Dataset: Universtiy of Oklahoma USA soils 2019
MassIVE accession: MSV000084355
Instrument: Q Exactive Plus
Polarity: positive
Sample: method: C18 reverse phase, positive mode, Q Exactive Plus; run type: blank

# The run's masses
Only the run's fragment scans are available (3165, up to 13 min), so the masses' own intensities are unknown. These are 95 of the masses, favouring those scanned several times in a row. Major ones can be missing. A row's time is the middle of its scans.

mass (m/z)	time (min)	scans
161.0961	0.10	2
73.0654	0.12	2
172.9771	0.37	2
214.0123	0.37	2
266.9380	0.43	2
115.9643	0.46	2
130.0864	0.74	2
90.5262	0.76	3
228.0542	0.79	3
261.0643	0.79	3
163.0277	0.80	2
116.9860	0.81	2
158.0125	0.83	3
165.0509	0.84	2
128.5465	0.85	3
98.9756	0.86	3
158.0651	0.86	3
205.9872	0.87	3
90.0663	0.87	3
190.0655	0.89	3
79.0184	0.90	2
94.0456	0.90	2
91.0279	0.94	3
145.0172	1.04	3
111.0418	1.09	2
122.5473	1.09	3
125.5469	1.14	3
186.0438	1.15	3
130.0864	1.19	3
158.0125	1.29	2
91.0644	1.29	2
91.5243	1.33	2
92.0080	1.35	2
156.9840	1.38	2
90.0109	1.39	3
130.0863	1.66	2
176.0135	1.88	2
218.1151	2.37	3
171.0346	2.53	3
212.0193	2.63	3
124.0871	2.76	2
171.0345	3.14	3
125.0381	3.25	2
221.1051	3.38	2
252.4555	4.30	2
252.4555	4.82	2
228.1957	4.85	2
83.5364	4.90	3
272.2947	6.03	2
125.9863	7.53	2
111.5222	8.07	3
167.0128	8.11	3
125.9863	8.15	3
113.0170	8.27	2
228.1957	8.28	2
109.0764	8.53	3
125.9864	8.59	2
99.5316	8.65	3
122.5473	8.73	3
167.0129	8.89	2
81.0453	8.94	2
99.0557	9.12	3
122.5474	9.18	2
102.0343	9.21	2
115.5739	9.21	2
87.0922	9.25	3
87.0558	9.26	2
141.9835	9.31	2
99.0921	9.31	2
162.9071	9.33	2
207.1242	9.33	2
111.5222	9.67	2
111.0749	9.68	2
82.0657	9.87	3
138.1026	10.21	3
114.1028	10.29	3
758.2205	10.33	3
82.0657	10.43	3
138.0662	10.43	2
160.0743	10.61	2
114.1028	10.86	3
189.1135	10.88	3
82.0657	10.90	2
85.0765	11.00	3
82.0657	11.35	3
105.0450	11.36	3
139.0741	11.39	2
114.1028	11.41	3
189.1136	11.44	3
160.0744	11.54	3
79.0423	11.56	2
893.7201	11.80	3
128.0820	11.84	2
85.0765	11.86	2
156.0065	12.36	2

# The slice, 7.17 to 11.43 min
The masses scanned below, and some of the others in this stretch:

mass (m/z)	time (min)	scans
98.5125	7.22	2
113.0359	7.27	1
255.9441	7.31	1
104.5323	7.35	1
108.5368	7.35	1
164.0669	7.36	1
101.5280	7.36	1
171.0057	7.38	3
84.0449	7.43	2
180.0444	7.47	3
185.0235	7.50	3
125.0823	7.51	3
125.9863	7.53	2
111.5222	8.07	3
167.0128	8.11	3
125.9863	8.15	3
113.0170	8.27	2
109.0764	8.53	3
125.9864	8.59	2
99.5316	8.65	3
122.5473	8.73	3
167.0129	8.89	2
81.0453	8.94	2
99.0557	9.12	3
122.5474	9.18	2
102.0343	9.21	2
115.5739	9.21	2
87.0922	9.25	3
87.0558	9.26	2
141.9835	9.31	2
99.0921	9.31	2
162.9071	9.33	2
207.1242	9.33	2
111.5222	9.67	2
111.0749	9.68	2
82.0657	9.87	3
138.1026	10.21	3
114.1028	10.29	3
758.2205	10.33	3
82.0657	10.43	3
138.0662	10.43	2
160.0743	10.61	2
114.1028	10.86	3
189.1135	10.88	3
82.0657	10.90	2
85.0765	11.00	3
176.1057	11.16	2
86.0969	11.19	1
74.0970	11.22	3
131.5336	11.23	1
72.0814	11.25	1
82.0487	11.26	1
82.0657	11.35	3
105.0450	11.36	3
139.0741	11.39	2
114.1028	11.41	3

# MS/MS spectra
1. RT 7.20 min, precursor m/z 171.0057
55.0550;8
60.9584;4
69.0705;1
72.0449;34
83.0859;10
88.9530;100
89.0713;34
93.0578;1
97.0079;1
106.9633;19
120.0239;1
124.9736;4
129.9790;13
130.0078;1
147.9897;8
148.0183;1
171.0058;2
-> Composition C8H4NaO3+; not identified further. Another ion of the same compound would help confirm this. Much of the strong signal is not assigned to this ion.

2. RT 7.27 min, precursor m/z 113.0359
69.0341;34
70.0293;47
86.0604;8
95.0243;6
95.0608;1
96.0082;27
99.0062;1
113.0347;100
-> Tentatively Uracil, O=c1cc[nH]c(=O)[nH]1 (C4H4N2O2, [M+H]+). Confidence 0.52.
Annotated peaks: 113.0347 precursor; 96.0082 C4H2NO2+; 95.0243 C4H3N2O+; 70.0293 C3H4NO+
Chance of each structure for C4H4N2O2 [M+H]+: Uracil, O=c1cc[nH]c(=O)[nH]1 (52%); other (48%)

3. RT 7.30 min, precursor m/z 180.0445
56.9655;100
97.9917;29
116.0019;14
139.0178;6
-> Reads as calcium adduct ion (CaC6H10N3O+). Confidence 0.90.

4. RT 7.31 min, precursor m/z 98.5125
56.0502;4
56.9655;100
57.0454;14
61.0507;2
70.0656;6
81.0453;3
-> Not annotated.

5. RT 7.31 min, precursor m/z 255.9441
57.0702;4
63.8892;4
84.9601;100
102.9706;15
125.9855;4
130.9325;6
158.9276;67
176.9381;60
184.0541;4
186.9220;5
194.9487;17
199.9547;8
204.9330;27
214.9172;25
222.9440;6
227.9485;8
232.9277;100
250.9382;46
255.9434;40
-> Likely inorganic or metal-containing ion. Confidence 0.80.

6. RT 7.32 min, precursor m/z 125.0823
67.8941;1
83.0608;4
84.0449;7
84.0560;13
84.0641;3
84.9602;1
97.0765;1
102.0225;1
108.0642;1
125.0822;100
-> Fragments with one fitting formula: 97.0765 C5H9N2+, 84.0449 C4H6NO+, 83.0608 C4H7N2+. Possible markers: 84.0449 (glutamate or glutamine fragment).

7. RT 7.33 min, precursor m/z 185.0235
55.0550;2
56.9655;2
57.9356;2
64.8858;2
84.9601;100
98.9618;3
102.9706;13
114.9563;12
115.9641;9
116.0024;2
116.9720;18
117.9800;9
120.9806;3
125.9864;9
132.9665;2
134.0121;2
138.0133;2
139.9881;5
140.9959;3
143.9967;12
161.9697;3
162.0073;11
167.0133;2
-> Reads as calcium adduct ion (CaC5H9N2O3+). Confidence 0.93.

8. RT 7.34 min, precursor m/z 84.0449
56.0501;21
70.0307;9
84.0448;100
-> Ion C4H6NO+, likely [M+H]+ of C4H5NO; structure open. This scan alone may not settle the call. Confidence 0.73.
Annotated peaks: 84.0448 precursor; 56.0501 C3H6N+

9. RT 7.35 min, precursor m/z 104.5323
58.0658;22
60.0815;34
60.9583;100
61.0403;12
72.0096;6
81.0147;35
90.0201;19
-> Not annotated.

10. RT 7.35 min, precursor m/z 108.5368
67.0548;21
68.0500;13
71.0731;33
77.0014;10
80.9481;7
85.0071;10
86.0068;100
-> Unknown.

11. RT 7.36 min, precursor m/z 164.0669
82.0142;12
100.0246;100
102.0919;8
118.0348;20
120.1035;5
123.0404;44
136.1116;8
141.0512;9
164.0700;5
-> Reads as magnesium adduct ion (MgC6H10N3O+). Confidence 0.56.

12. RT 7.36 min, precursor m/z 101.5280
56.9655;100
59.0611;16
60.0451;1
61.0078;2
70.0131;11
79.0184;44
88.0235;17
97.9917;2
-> Unassigned.

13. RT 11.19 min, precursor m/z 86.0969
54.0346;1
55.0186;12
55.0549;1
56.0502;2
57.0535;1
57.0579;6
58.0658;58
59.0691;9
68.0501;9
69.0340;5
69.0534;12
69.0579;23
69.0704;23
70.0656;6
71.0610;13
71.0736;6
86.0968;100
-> Ion C5H12N+, likely [M+H]+ of C5H11N; structure open. Confidence 0.78.
Annotated peaks: 86.0968 precursor; 70.0656 C4H8N+; 69.0704 C5H9+; 58.0658 C3H8N+

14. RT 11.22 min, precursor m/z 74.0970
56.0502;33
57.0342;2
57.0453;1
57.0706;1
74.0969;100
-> Best ion formula, uncertain: C4H12N+.

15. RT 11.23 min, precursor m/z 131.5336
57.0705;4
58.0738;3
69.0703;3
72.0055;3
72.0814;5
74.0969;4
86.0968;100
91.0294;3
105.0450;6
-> Unassigned.

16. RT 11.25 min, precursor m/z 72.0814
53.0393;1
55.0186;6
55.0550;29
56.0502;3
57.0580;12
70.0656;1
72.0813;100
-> Ion C4H10N+, likely [M+H]+ of C4H9N; structure open. Confidence 0.90.
Annotated peaks: 72.0813 precursor; 56.0502 C3H6N+; 55.0550 C4H7+
Chance of each structure: Pyrrolidine, C1CCNC1 as [M+H]+ (42%); 1-amino-2-methylpropan-2-ol, CC(C)(O)CN as [M+H-H2O]+ (5%); other (53%)

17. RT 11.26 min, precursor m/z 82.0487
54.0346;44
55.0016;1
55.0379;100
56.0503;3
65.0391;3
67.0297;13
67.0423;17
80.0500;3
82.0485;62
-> Losses from the precursor: HCN to 55.0379.

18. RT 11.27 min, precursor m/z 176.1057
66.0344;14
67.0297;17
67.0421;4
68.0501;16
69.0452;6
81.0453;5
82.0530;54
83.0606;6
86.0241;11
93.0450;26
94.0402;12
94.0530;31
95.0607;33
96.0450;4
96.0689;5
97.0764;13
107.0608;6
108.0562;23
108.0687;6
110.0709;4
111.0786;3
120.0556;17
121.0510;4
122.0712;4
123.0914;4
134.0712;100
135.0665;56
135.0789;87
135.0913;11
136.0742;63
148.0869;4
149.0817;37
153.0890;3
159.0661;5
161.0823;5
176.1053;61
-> Fragments with one fitting formula: 135.0913 C8H11N2+, 134.0712 C7H8N3+, 68.0501 C4H6N+, 66.0344 C4H4N+.

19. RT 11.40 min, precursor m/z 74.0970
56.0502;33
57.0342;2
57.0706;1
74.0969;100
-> Best ion formula, uncertain: C4H12N+.

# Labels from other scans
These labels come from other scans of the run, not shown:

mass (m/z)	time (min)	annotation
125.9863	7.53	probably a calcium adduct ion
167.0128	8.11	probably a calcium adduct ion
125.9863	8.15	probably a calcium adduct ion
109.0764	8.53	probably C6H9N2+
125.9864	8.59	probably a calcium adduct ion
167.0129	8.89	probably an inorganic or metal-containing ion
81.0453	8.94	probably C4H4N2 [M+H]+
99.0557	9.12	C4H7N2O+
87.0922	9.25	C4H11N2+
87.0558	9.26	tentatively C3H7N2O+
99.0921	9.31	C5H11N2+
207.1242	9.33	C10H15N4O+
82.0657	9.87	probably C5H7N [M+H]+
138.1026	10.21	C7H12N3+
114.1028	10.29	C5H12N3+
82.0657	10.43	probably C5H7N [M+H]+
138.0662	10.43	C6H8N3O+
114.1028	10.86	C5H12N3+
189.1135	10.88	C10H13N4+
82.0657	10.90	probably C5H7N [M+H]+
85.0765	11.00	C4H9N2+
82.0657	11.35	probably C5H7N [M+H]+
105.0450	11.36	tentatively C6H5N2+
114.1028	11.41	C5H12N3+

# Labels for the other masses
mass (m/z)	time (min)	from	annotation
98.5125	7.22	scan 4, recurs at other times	not assigned (perhaps background, or a peak's tail)
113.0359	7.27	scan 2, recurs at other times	tentatively Uracil, C4H4N2O2 [M+H]+ (perhaps background, or a peak's tail)
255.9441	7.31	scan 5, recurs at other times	probably an inorganic or metal-containing ion (perhaps background, or a peak's tail)
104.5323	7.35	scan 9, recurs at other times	not assigned (perhaps background, or a peak's tail)
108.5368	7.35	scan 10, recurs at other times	not assigned (perhaps background, or a peak's tail)
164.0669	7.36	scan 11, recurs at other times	probably a magnesium adduct ion (perhaps background, or a peak's tail)
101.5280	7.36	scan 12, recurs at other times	not assigned (perhaps background, or a peak's tail)
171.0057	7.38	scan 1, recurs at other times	probably C8H4NaO3+ (the spectrum may be mixed) (perhaps background, or a peak's tail)
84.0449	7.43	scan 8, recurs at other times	probably C4H5NO [M+H]+ (perhaps background, or a peak's tail)
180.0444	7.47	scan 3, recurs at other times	probably a calcium adduct ion (perhaps background, or a peak's tail)
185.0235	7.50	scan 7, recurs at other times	probably a calcium adduct ion (perhaps background, or a peak's tail)
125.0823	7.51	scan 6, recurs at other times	not assigned (perhaps background, or a peak's tail)
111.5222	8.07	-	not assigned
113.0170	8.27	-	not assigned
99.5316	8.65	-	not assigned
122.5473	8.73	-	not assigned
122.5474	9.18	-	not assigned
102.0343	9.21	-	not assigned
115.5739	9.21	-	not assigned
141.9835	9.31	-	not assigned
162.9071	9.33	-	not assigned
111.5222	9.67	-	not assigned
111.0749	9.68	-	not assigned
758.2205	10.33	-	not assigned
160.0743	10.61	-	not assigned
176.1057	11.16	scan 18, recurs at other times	not assigned (perhaps background, or a peak's tail)
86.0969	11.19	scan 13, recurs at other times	probably C5H11N [M+H]+ (perhaps background, or a peak's tail)
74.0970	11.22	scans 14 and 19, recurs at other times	tentatively C4H12N+ (perhaps background, or a peak's tail)
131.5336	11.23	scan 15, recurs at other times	not assigned (perhaps background, or a peak's tail)
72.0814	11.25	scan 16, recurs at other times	probably C4H9N [M+H]+ (perhaps background, or a peak's tail)
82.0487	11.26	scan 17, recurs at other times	not assigned (perhaps background, or a peak's tail)
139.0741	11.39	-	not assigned